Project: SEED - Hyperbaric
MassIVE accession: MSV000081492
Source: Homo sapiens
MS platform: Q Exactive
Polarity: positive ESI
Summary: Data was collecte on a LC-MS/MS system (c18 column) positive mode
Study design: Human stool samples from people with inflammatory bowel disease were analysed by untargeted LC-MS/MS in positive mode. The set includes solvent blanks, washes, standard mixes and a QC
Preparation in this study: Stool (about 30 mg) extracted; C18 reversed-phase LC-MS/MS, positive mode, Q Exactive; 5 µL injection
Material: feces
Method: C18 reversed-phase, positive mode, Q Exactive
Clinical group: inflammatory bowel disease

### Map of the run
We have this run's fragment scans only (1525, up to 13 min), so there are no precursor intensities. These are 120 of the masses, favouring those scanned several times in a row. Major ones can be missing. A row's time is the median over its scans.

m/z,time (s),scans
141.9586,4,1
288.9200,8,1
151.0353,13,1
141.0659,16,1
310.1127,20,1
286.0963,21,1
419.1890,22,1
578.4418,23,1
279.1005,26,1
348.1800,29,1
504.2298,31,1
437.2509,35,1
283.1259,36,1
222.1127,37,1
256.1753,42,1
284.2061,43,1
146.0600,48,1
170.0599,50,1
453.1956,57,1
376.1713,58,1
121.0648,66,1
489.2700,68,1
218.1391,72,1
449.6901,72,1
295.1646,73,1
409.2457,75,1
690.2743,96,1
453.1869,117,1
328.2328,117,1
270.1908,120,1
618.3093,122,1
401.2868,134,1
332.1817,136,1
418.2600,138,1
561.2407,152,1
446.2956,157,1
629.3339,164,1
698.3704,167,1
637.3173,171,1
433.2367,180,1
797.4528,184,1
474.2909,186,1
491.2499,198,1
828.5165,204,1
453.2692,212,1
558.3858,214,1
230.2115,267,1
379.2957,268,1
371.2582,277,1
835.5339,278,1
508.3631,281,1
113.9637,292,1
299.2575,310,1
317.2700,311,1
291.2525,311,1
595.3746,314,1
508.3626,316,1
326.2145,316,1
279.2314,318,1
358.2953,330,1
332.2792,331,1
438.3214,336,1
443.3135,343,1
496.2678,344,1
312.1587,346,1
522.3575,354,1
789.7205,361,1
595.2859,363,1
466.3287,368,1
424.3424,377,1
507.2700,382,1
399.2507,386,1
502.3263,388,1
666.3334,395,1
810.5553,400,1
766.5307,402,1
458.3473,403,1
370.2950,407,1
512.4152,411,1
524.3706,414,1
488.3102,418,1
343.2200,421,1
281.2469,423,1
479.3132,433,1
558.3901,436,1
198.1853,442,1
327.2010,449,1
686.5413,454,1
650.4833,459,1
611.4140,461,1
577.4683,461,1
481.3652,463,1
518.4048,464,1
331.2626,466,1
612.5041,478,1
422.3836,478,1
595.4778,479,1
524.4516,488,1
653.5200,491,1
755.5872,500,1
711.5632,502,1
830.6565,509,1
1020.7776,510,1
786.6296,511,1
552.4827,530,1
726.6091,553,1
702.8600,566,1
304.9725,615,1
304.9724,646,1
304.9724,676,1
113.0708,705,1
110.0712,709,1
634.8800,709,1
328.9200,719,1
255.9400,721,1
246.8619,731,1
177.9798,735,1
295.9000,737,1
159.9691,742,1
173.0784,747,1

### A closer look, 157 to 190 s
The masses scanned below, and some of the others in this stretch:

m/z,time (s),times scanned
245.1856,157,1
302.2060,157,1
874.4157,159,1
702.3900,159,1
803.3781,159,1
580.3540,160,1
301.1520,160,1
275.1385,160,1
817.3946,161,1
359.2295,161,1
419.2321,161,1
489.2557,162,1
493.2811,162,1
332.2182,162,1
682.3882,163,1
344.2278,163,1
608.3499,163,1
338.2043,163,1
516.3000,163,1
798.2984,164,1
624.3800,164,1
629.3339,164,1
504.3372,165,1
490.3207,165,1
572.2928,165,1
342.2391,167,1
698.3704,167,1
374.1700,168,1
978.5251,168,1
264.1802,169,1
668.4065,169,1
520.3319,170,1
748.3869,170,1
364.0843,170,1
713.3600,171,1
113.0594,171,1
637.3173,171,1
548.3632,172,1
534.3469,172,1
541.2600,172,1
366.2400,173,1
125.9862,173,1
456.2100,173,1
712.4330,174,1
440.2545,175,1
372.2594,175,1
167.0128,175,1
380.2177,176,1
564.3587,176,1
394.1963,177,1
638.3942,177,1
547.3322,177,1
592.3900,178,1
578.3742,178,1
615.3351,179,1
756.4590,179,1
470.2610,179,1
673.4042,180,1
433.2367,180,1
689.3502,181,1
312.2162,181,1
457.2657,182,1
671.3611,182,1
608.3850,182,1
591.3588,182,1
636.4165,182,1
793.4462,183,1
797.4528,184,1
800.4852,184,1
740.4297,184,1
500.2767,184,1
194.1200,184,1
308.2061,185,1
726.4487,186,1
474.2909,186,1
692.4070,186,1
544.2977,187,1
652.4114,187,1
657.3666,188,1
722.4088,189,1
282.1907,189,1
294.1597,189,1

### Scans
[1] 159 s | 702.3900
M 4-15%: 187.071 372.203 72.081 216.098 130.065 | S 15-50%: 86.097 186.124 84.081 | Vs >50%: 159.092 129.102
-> Small ions: 159.092 C10H11N2+, 130.065 C9H8N+, 129.102 C6H13N2O+, 86.097 C5H12N+, 84.081 C5H10N+, 72.081 C4H10N+. Commonly read as 159.092 (tryptophan immonium), 86.097 (leucine or isoleucine immonium), 84.081 (lysine or pipecolate immonium), though other structures fit. Formula: undetermined. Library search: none.

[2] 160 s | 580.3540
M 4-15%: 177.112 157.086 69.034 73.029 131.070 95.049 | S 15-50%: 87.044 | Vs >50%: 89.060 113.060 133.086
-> Tentative composition C24H54NO14+.
Structure candidates for C24H50O14 [M+NH4]+, most likely first:
OCCOCCOCCOCCOCCOCCOCCOCCOCCOCCOCCOCCOO 20%
OCCOCCOCCOCCOCCOCCOOCCOCCOCCOCCOCCOCCO 4%
something else 76%
Peaks:
177.112: C8H17O4+
157.086: C8H13O3+
133.086: C6H13O3+
131.070: C6H11O3+
113.060: C6H9O2+
95.049: C6H7O+
89.060: C4H9O2+
87.044: C4H7O2+
73.029: C3H5O2+
69.034: C4H5O+

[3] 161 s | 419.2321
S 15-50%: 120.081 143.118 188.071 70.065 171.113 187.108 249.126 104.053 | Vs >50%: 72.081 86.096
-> C18H35N4O5S+; most likely C18H34N4O5S as [M+H]+. No structure assigned. This scan alone may not settle the call.
Structure candidates for C18H34N4O5S [M+H]+, most likely first:
CCC(C)C(NC(=O)CN)C(=O)NC(C(=O)NC(CCSC)C(=O)O)C(C)C (in silico) 17%
something else 83%
Peaks:
249.126: C10H21N2O3S+
188.071: C11H10NO2+
187.108: C8H15N2O3+
171.113: C8H15N2O2+
143.118: C7H15N2O+
120.081: C8H10N+
104.053: C4H10NS+
86.096: C5H12N+
72.081: C4H10N+
70.065: C4H8N+

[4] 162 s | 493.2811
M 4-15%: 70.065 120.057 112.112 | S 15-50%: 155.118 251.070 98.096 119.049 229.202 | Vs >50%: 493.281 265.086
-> Tentatively O=C1C2c3cc(ccc3OC2c2ccc(O)cc2)C2CC(O)=NCCCN1CCCCNCCCN2 or a related isomer (C28H36N4O4, [M+H]+).
Structure candidates for C28H36N4O4 [M+H]+, most likely first:
O=C1C2c3cc(ccc3OC2c2ccc(O)cc2)C2CC(O)=NCCCN1CCCCNCCCN2 35%
O=C1CC2NCCCNCCCCN(CCCN1)C(=O)C=Cc1ccc(O)c(c1)Oc1ccc2cc1 12%
O=C1CC2NCCCNCCCCN(CCCN1)C(=O)C1c3c(cccc32)OC1c1ccc(O)cc1 11%
O=C1CC2NCCCCNCCCN(CCCN1)C(=O)C1c3cc2ccc3OC1c1ccc(O)cc1 6%
something else 36%
Peaks:
493.281: C28H37N4O4+ (precursor)
265.086: C17H13O3+
251.070: C16H11O3+
229.202: C11H25N4O+
155.118: C8H15N2O+
120.057: C8H8O+•
119.049: C8H7O+
112.112: C7H14N+
98.096: C6H12N+
70.065: C4H8N+

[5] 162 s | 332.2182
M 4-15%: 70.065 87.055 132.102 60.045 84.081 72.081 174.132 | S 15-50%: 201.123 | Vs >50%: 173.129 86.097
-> C15H30N3O5+; most likely C15H29N3O5 as [M+H]+. No structure assigned.
Structure candidates for C15H29N3O5 [M+H]+, most likely first:
Ser-Ile-Ile, CCC(C)C(NC(=O)C(NC(=O)C(N)CO)C(C)CC)C(=O)O 16%
Ser-Ile-Leu, CCC(C)C(NC(=O)C(N)CO)C(=O)NC(CC(C)C)C(=O)O 10%
Ser-Leu-Leu, CC(C)CC(NC(=O)C(CC(C)C)NC(=O)C(N)CO)C(=O)O 4%
Ser-Leu-Ile, CCC(C)C(NC(=O)C(CC(C)C)NC(=O)C(N)CO)C(=O)O 4%
something else 66%
Peaks:
201.123: C9H17N2O3+
173.129: C8H17N2O2+
132.102: C6H14NO2+
87.055: C3H7N2O+
86.097: C5H12N+
84.081: C5H10N+
72.081: C4H10N+
70.065: C4H8N+
60.045: C2H6NO+

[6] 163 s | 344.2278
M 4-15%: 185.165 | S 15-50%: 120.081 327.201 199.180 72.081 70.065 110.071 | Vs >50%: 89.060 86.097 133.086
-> Tentative composition C14H34NO8+.
Peaks:
327.201: C14H31O8+ loss of NH3
133.086: C6H13O3+
89.060: C4H9O2+

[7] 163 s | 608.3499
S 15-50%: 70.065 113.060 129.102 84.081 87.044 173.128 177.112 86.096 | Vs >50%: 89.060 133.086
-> Small ions: 133.086 C6H13O3+, 129.102 C6H13N2O+, 113.060 C6H9O2+, 89.060 C4H9O2+, 87.044 C4H7O2+, 86.096 C5H12N+, 84.081 C5H10N+, 70.065 C4H8N+. Commonly read as 133.086 (polyethylene glycol unit), 89.060 (polyethylene glycol unit), 86.096 (leucine or isoleucine immonium), though other structures fit. Formula: undetermined. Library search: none.

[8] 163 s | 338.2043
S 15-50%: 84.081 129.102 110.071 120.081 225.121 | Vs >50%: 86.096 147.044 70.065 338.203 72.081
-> C15H29N3NaO4+; most likely C15H29N3O4 as [M+Na]+. No structure assigned.
Peaks:
338.203: C15H29N3NaO4+ (precursor)
225.121: C9H18N2NaO3+
147.044: C9H7O2+
129.102: C6H13N2O+
120.081: C8H10N+
110.071: C5H8N3+
86.096: C5H12N+
84.081: C5H10N+
72.081: C4H10N+
70.065: C4H8N+

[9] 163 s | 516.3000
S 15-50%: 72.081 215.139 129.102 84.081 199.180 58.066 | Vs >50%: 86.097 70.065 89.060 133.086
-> Small ions: 133.086 C6H13O3+, 129.102 C6H13N2O+, 89.060 C4H9O2+, 86.097 C5H12N+, 84.081 C5H10N+, 72.081 C4H10N+, 70.065 C4H8N+, 58.066 C3H8N+. Commonly read as 133.086 (polyethylene glycol unit), 89.060 (polyethylene glycol unit), 86.097 (leucine or isoleucine immonium), though other structures fit. Formula: undetermined. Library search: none.

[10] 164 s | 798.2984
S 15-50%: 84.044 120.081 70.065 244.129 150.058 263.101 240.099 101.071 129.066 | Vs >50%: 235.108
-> Small ions: 129.066 C5H9N2O2+, 120.081 C8H10N+, 101.071 C4H9N2O+, 84.044 C4H6NO+, 70.065 C4H8N+. Commonly read as 120.081 (phenylalanine immonium), 84.044 (glutamate or glutamine fragment), 70.065 (proline immonium), though other structures fit. Formula: undetermined. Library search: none.

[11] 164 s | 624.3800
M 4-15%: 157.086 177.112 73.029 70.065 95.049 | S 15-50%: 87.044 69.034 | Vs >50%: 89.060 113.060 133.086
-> Small ions: 157.086 C8H13O3+, 133.086 C6H13O3+, 113.060 C6H9O2+, 95.049 C6H7O+, 89.060 C4H9O2+, 87.044 C4H7O2+, 73.029 C3H5O2+, 70.065 C4H8N+, 69.034 C4H5O+. Commonly read as 133.086 (polyethylene glycol unit), 89.060 (polyethylene glycol unit), though other structures fit. Formula: undetermined. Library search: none.

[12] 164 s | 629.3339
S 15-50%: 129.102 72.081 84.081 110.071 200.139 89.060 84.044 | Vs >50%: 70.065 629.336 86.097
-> Small ions: 129.102 C6H13N2O+, 110.071 C5H8N3+, 89.060 C4H9O2+, 86.097 C5H12N+, 84.081 C5H10N+, 84.044 C4H6NO+, 72.081 C4H10N+, 70.065 C4H8N+. Commonly read as 110.071 (histidine immonium), 89.060 (polyethylene glycol unit), 86.097 (leucine or isoleucine immonium), though other structures fit. Formula: undetermined. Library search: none.

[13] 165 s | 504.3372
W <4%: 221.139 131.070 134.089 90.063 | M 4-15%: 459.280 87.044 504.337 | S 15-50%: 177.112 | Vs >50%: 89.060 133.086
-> Tentatively CCOCCOCCOCCOCCOCCOCCOCCOCCOCCOCCO (C22H46O11, [M+NH4]+).
Structure candidates for C22H46O11 [M+NH4]+, most likely first:
CCOCCOCCOCCOCCOCCOCCOCCOCCOCCOCCO 64%
OCCOCCOCCOCCOCCCCOCCOCCOCCOCCOCCO 3%
something else 33%
Peaks:
504.337: C22H50NO11+ (precursor)
459.280: C20H43O11+ loss of C2H7N
177.112: C8H17O4+
133.086: C6H13O3+
89.060: C4H9O2+
87.044: C4H7O2+

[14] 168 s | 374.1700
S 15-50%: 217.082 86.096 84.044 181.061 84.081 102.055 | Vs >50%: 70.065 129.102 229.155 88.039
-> Small ions: 129.102 C6H13N2O+, 102.055 C4H8NO2+, 88.039 C3H6NO2+, 86.096 C5H12N+, 84.081 C5H10N+, 84.044 C4H6NO+, 70.065 C4H8N+. Commonly read as 86.096 (leucine or isoleucine immonium), 84.081 (lysine or pipecolate immonium), 84.044 (glutamate or glutamine fragment), though other structures fit. Ranked ion formulas (unconfirmed): C19H24N3O5+ 0.13. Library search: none.

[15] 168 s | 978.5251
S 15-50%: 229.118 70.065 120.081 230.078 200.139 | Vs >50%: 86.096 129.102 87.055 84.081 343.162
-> Small ions: 129.102 C6H13N2O+, 120.081 C8H10N+, 87.055 C3H7N2O+, 86.096 C5H12N+, 84.081 C5H10N+, 70.065 C4H8N+. Commonly read as 120.081 (phenylalanine immonium), 86.096 (leucine or isoleucine immonium), 84.081 (lysine or pipecolate immonium), though other structures fit. Formula: undetermined. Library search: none.

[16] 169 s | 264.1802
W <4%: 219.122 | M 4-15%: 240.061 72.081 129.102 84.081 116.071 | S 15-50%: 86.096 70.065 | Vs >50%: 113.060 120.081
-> Tentative composition C12H26NO5+.
Peaks:
120.081: C8H10N+
116.071: C5H10NO2+
113.060: C6H9O2+
86.096: C5H12N+
84.081: C5H10N+
72.081: C4H10N+
70.065: C4H8N+

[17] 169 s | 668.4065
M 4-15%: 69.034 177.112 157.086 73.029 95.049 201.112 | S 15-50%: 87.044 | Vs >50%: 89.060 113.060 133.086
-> Small ions: 157.086 C8H13O3+, 133.086 C6H13O3+, 113.060 C6H9O2+, 95.049 C6H7O+, 89.060 C4H9O2+, 87.044 C4H7O2+, 73.029 C3H5O2+, 69.034 C4H5O+. Commonly read as 133.086 (polyethylene glycol unit), 89.060 (polyethylene glycol unit), though other structures fit. Formula: undetermined. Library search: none.

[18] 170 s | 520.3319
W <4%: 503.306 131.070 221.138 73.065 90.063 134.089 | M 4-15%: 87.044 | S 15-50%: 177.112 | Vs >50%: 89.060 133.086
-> Level 2: undecaethylene glycol | C22H46O12 | [M+NH4]+ | OCCOCCOCCOCCOCCOCCOCCOCCOCCOCCOCCO.
Peaks:
503.306: C22H47O12+ loss of NH3
221.138: C10H21O5+ from *CCOCCOCCOCCOCCO
177.112: C8H17O4+ from *CCOCCOCCOCCO
133.086: C6H13O3+ from *CCOCCOCCO
131.070: C6H11O3+
89.060: C4H9O2+ from *CCOCCO
87.044: C4H7O2+
73.065: C4H9O+

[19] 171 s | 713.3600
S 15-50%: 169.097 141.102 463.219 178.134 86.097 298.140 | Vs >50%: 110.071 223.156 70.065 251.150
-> C34H49N8O9+; most likely C34H48N8O9 as [M+H]+. No structure assigned.
Structure candidates for C34H48N8O9 [M+H]+, most likely first:
CCC(C)C(NC(=O)C(N)Cc1cnc[nH]1)C(=O)N1CCCC1C(=O)NC(C)C(=O)NC(CCC(=O)O)C(=O)NC(Cc1ccccc1)C(=O)O (in silico) 11%
CC(C)CC(NC(=O)C(N)Cc1cnc[nH]1)C(=O)N1CCCC1C(=O)NC(C)C(=O)NC(CCC(=O)O)C(=O)NC(Cc1ccccc1)C(=O)O (in silico) 3%
something else 86%
Peaks:
298.140: C13H20N3O5+
251.150: C12H19N4O2+
223.156: C11H19N4O+
178.134: C10H16N3+
169.097: C8H13N2O2+
141.102: C7H13N2O+
110.071: C5H8N3+
86.097: C5H12N+
70.065: C4H8N+

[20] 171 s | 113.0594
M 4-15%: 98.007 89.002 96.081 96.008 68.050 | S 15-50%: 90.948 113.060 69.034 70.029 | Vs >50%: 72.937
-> Composition C6H9O2+; not identified further. This scan alone may not settle the call. Some main peaks are unassigned, so the spectrum may be mixed.

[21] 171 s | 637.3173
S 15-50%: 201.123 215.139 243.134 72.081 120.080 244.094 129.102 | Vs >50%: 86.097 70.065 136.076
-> Small ions: 136.076 C8H10NO+, 120.080 C8H10N+, 86.097 C5H12N+, 72.081 C4H10N+, 70.065 C4H8N+. Commonly read as 136.076 (tyrosine immonium), 120.080 (phenylalanine immonium), 86.097 (leucine or isoleucine immonium), though other structures fit. Ranked ion formulas (unconfirmed): C28H49N2O14+ 0.28. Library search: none.

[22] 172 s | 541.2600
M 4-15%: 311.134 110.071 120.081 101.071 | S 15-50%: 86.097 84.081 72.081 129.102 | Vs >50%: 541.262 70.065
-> Comes out with scan 18, and together they fit one molecule, C22H46O12, as [M+NH4]+ there and [M+K]+ here. Going by this scan only: Small ions: 129.102 C6H13N2O+, 120.081 C8H10N+, 110.071 C5H8N3+, 101.071 C4H9N2O+, 86.097 C5H12N+, 84.081 C5H10N+, 72.081 C4H10N+, 70.065 C4H8N+. Commonly read as 120.081 (phenylalanine immonium), 110.071 (histidine immonium), 86.097 (leucine or isoleucine immonium), though other structures fit. Formula: undetermined. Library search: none.

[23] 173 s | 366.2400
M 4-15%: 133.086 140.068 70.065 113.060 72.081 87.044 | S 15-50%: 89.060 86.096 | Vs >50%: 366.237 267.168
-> Small ions: 133.086 C6H13O3+, 113.060 C6H9O2+, 89.060 C4H9O2+, 87.044 C4H7O2+, 86.096 C5H12N+, 72.081 C4H10N+, 70.065 C4H8N+. Commonly read as 133.086 (polyethylene glycol unit), 89.060 (polyethylene glycol unit), 86.096 (leucine or isoleucine immonium), though other structures fit. Formula: undetermined. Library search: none.

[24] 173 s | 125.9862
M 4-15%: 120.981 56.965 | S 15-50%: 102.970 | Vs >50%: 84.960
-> Probably not a sample metabolite as such: calcium adduct ion, CaC3H4NO2+.

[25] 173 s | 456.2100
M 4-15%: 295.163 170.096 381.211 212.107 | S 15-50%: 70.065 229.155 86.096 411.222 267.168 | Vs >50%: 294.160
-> Small ions: 170.096 C12H12N+, 86.096 C5H12N+, 70.065 C4H8N+. Commonly read as 86.096 (leucine or isoleucine immonium), 70.065 (proline immonium), though other structures fit. Formula: undetermined. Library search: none.

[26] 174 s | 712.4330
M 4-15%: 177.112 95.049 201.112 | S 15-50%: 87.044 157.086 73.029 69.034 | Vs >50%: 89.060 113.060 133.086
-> Small ions: 157.086 C8H13O3+, 133.086 C6H13O3+, 113.060 C6H9O2+, 95.049 C6H7O+, 89.060 C4H9O2+, 87.044 C4H7O2+, 73.029 C3H5O2+, 69.034 C4H5O+. Commonly read as 133.086 (polyethylene glycol unit), 89.060 (polyethylene glycol unit), though other structures fit. Formula: undetermined. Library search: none.

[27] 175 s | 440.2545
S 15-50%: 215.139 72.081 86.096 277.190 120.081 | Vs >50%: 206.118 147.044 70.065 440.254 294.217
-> C25H34N3O4+; most likely C25H33N3O4 as [M+H]+. No structure assigned. This scan alone may not settle the call.
Peaks:
440.254: C25H34N3O4+ (precursor)
294.217: C16H28N3O2+
277.190: C16H25N2O2+
215.139: C10H19N2O3+
206.118: C12H16NO2+
147.044: C9H7O2+
120.081: C8H10N+
86.096: C5H12N+
72.081: C4H10N+
70.065: C4H8N+

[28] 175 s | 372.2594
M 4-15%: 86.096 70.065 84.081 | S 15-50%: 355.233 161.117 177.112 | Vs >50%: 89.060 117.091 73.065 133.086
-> Likely CCOCCOCCOCCOCCOCCOCCOCCO (C16H34O8, [M+NH4]+).
Structure candidates for C16H34O8 [M+NH4]+, most likely first:
CCOCCOCCOCCOCCOCCOCCOCCO 72%
something else 28%
Peaks:
355.233: C16H35O8+ loss of NH3
177.112: C8H17O4+
161.117: C8H17O3+ from *CCOCCOCCOCC
133.086: C6H13O3+
117.091: C6H13O2+ from *CCOCCOCC
89.060: C4H9O2+
73.065: C4H9O+ from *CCOCC

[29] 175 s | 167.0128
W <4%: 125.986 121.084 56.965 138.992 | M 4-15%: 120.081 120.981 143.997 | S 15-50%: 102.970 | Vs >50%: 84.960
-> Probably not a sample metabolite as such: calcium adduct ion, CaC5H7N2O2+.

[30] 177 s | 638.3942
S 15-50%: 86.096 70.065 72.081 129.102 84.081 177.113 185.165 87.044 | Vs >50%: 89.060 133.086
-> Composition C27H60NO15+; not identified further. This scan alone may not settle the call.
Peaks:
177.113: C8H17O4+
133.086: C6H13O3+
89.060: C4H9O2+
87.044: C4H7O2+

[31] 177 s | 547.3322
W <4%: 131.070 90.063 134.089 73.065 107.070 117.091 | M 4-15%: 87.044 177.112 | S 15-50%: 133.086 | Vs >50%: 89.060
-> Likely dodecaethylene glycol, OCCOCCOCCOCCOCCOCCOCCOCCOCCOCCOCCOCCO (C24H50O13, [M+H]+).
Structure candidates for C24H50O13 [M+H]+, most likely first:
dodecaethylene glycol, OCCOCCOCCOCCOCCOCCOCCOCCOCCOCCOCCOCCO 84%
something else 16%
Peaks:
177.112: C8H17O4+ from *CCOCCOCCOCCO
133.086: C6H13O3+ from *CCOCCOCCO
89.060: C4H9O2+ from *CCOCCO
87.044: C4H7O2+

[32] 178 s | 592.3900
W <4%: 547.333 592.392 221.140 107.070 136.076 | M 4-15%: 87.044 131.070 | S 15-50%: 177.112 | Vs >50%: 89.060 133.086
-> C26H58NO13+; most likely C26H54O13 as [M+NH4]+. No structure assigned.
Structure candidates for C26H54O13 [M+NH4]+, most likely first:
CCOCCOCCOCCOCCOCCOCCOCCOCCOCCOCCOCCOCCO 43%
OCCOCCOCCOCCOCCOCCCCOCCOCCOCCOCCOCCOCCO 5%
something else 52%
Peaks:
592.392: C26H58NO13+ (precursor)
177.112: C8H17O4+
133.086: C6H13O3+
131.070: C6H11O3+
89.060: C4H9O2+
87.044: C4H7O2+

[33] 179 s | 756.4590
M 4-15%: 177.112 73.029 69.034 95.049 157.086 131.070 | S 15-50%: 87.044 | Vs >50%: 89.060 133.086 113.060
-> Small ions: 157.086 C8H13O3+, 133.086 C6H13O3+, 131.070 C6H11O3+, 113.060 C6H9O2+, 95.049 C6H7O+, 89.060 C4H9O2+, 87.044 C4H7O2+, 73.029 C3H5O2+, 69.034 C4H5O+. Commonly read as 133.086 (polyethylene glycol unit), 89.060 (polyethylene glycol unit), though other structures fit. Formula: undetermined. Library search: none.

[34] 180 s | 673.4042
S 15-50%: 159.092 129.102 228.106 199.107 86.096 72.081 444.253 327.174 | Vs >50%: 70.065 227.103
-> C33H53N8O7+; most likely C33H52N8O7 as [M+H]+. No structure assigned. This scan alone may not settle the call.
Peaks:
444.253: C26H36O6+•
227.103: C10H15N2O4+
199.107: C9H15N2O3+
159.092: C10H11N2+
129.102: C6H13N2O+
86.096: C5H12N+
72.081: C4H10N+
70.065: C4H8N+

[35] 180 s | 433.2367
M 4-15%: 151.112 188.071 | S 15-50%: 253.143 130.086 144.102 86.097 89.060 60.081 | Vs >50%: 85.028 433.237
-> C20H37N2O6S+; most likely C20H36N2O6S as [M+H]+. No structure assigned. This scan alone may not settle the call.
Structure candidates for C20H36N2O6S [M+H]+, most likely first:
CCCCCC=CC(CC(=O)OC(CC(=O)[O-])C[N+](C)(C)C)SCC(N)C(=O)O (in silico) 12%
CCCCCC=CC(CC(=O)OC(CCC(=O)[O-])[N+](C)(C)C)SCC(N)C(=O)O (in silico) 3%
something else 85%
Peaks:
433.237: C20H37N2O6S+ (precursor)
253.143: C14H21O4+
188.071: C11H10NO2+
151.112: C10H15O+
144.102: C7H14NO2+
130.086: C6H12NO2+
89.060: C4H9O2+
86.097: C5H12N+
85.028: C4H5O2+
60.081: C3H10N+

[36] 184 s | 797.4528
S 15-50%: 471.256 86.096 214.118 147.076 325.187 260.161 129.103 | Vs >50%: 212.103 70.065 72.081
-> C35H61N10O11+; most likely C35H60N10O11 as [M+H]+. No structure assigned.
Peaks:
214.118: C9H16N3O3+
212.103: C9H14N3O3+
147.076: C5H11N2O3+
129.103: C6H13N2O+
86.096: C5H12N+
72.081: C4H10N+
70.065: C4H8N+

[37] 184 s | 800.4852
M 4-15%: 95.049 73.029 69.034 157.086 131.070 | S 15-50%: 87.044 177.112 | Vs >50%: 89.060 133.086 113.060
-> Small ions: 157.086 C8H13O3+, 133.086 C6H13O3+, 131.070 C6H11O3+, 113.060 C6H9O2+, 95.049 C6H7O+, 89.060 C4H9O2+, 87.044 C4H7O2+, 73.029 C3H5O2+, 69.034 C4H5O+. Commonly read as 133.086 (polyethylene glycol unit), 89.060 (polyethylene glycol unit), though other structures fit. Formula: undetermined. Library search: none.

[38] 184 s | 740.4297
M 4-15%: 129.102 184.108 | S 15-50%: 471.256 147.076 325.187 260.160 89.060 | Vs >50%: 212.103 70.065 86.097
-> Small ions: 147.076 C5H11N2O3+, 129.102 C6H13N2O+, 89.060 C4H9O2+, 86.097 C5H12N+, 70.065 C4H8N+. Commonly read as 89.060 (polyethylene glycol unit), 86.097 (leucine or isoleucine immonium), 70.065 (proline immonium), though other structures fit. Formula: undetermined. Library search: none.

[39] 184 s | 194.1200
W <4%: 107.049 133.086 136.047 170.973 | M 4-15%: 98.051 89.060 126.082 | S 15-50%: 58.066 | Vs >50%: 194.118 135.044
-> C11H16NO2+; most likely C11H15NO2 as [M+H]+. No structure assigned.
Structure candidates for C11H15NO2 [M+H]+, most likely first:
Butyl 4-aminobenzoate, CCCCOC(=O)c1ccc(N)cc1 20%
pentyl pyridine-4-carboxylate, CCCCCOC(=O)c1ccncc1 4%
something else 76%
Peaks:
194.118: C11H16NO2+ (precursor)
135.044: C8H7O2+ loss of C3H9N
107.049: C7H7O+ loss of C4H9NO
58.066: C3H8N+

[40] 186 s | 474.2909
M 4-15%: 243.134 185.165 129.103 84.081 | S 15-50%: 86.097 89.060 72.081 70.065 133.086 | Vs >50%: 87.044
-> Tentative composition C20H44NO11+. This scan alone may not settle the call.
Peaks:
133.086: C6H13O3+
89.060: C4H9O2+
87.044: C4H7O2+

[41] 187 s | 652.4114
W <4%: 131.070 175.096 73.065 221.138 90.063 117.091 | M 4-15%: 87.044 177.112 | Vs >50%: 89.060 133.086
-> Level 3: C28H58O15 | [M+NH4]+ | HO-PEG14-OH or isomer | OCCOCCOCCOCCOCCOCCOCCOCCOCCOCCOCCOCCOCCOCCO.
Peaks:
221.138: C10H21O5+
177.112: C8H17O4+
175.096: C8H15O4+
133.086: C6H13O3+
131.070: C6H11O3+
117.091: C6H13O2+
89.060: C4H9O2+
87.044: C4H7O2+
73.065: C4H9O+

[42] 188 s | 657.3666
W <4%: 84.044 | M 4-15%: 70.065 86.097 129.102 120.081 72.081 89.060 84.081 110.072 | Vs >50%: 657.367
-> Comes out with scan 41, and together they fit one molecule, C28H58O15, as [M+NH4]+ there and [M+Na]+ here. Without that clue: Small ions: 129.102 C6H13N2O+, 120.081 C8H10N+, 89.060 C4H9O2+, 86.097 C5H12N+, 84.081 C5H10N+, 84.044 C4H6NO+, 72.081 C4H10N+, 70.065 C4H8N+. Commonly read as 120.081 (phenylalanine immonium), 89.060 (polyethylene glycol unit), 86.097 (leucine or isoleucine immonium), though other structures fit. Formula: undetermined. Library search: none.

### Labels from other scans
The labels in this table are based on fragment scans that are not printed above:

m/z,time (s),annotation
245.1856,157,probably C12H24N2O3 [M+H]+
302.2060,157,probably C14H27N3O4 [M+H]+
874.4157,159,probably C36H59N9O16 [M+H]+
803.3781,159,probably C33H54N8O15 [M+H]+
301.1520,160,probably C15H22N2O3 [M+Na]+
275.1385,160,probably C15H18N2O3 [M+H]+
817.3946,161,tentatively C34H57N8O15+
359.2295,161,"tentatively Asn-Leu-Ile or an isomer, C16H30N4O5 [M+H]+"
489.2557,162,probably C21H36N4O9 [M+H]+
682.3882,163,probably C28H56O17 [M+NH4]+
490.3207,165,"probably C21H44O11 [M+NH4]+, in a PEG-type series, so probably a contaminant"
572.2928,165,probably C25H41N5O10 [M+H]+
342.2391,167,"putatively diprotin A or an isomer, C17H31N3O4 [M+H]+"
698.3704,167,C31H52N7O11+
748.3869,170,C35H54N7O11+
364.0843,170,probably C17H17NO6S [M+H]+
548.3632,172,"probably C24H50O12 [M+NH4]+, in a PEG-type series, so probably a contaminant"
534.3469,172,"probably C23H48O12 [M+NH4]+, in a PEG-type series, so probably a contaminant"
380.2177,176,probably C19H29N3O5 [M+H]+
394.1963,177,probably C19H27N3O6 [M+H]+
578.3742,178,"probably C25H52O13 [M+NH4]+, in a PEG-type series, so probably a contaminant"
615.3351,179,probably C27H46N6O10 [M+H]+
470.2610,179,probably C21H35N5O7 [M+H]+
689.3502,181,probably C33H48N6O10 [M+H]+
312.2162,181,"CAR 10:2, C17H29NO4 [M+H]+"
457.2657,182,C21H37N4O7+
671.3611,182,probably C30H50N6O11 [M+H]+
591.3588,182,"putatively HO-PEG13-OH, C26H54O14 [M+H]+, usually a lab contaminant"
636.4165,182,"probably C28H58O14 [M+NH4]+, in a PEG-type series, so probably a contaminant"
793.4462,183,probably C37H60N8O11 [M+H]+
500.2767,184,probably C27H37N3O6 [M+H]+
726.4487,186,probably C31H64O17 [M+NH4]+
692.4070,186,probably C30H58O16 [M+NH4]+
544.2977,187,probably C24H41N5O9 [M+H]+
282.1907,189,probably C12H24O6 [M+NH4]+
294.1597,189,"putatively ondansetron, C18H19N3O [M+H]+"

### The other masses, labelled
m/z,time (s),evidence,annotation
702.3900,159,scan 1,unlabelled
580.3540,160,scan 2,"tentatively C24H54NO14+, in a PEG-type series, so probably a contaminant"
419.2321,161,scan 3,probably C18H34N4O5S [M+H]+
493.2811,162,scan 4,"tentatively O=C1C2c3cc(ccc3OC2c2ccc(O)cc2)C2CC(O)=NCCCN1CCCCNCCCN2 or an isomer, C28H36N4O4 [M+H]+"
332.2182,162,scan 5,probably C15H29N3O5 [M+H]+
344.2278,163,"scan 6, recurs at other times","tentatively C14H34NO8+ (perhaps background, or a peak's tail)"
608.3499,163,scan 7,unlabelled
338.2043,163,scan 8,probably C15H29N3O4 [M+Na]+
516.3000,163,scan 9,unlabelled
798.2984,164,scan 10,unlabelled
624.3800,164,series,"likely a PEG-type polymer or detergent, in a series with steps of C2H4O"
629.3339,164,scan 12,unlabelled
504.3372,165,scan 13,"tentatively CCOCCOCCOCCOCCOCCOCCOCCOCCOCCOCCO, C22H46O11 [M+NH4]+, usually a lab contaminant"
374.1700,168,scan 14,unlabelled
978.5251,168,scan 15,unlabelled
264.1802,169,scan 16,tentatively C12H26NO5+
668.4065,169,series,"likely a PEG-type polymer or detergent, in a series with steps of C2H4O"
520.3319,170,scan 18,"putatively undecaethylene glycol, C22H46O12 [M+NH4]+, usually a lab contaminant"
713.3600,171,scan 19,probably C34H48N8O9 [M+H]+
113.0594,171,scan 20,probably C6H9O2+ (the spectrum may be mixed)
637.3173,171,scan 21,unlabelled
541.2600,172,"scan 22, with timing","probably [M+K]+ of the molecule that gives 520.3319 (putatively undecaethylene glycol), usually a lab contaminant"
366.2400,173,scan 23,unlabelled
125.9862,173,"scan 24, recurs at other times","probably a calcium adduct ion (perhaps background, or a peak's tail)"
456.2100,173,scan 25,unlabelled
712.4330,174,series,"likely a PEG-type polymer or detergent, in a series with steps of C2H4O"
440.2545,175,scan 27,probably C25H33N3O4 [M+H]+
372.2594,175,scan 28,"likely CCOCCOCCOCCOCCOCCOCCOCCO, C16H34O8 [M+NH4]+, usually a lab contaminant"
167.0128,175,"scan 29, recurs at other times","probably a calcium adduct ion (perhaps background, or a peak's tail)"
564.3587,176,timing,"probably [M+NH4]+ of the molecule that gives 547.3322 (likely dodecaethylene glycol), usually a lab contaminant"
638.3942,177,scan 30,probably C27H60NO15+
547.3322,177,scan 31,"likely dodecaethylene glycol, C24H50O13 [M+H]+, usually a lab contaminant"
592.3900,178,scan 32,"probably C26H54O13 [M+NH4]+, in a PEG-type series, so probably a contaminant"
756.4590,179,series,"likely a PEG-type polymer or detergent, in a series with steps of C2H4O"
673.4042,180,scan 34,probably C33H52N8O7 [M+H]+
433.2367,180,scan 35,probably C20H36N2O6S [M+H]+
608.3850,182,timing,"probably [M+NH4]+ of the molecule that gives 591.3588 (putatively HO-PEG13-OH), usually a lab contaminant"
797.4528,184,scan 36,probably C35H60N10O11 [M+H]+
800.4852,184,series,"likely a PEG-type polymer or detergent, in a series with steps of C2H4O"
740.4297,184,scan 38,unlabelled
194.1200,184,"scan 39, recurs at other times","probably C11H15NO2 [M+H]+ (perhaps background, or a peak's tail)"
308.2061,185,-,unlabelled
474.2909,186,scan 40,tentatively C20H44NO11+
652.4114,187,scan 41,"tentatively HO-PEG14-OH or an isomer, C28H58O15 [M+NH4]+, usually a lab contaminant"
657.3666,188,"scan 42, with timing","probably [M+Na]+ of the molecule that gives 652.4114 (tentatively HO-PEG14-OH or an isomer), usually a lab contaminant"
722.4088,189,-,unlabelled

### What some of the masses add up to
- At 170 s, 2 masses probably come from one molecule, putatively undecaethylene glycol (C22H46O12), usually a lab contaminant: 520.3319 [M+NH4]+ and 541.2600 [M+K]+.
- At 177 s, 2 masses probably come from one molecule, likely dodecaethylene glycol (C24H50O13), usually a lab contaminant: 547.3322 [M+H]+ and 564.3587 [M+NH4]+.
- At 182 s, 2 masses probably come from one molecule, putatively HO-PEG13-OH (C26H54O14), usually a lab contaminant: 591.3588 [M+H]+ and 608.3850 [M+NH4]+.
- At 187 s, 2 masses probably come from one molecule, tentatively HO-PEG14-OH or an isomer (C28H58O15), usually a lab contaminant: 652.4114 [M+NH4]+ and 657.3666 [M+Na]+.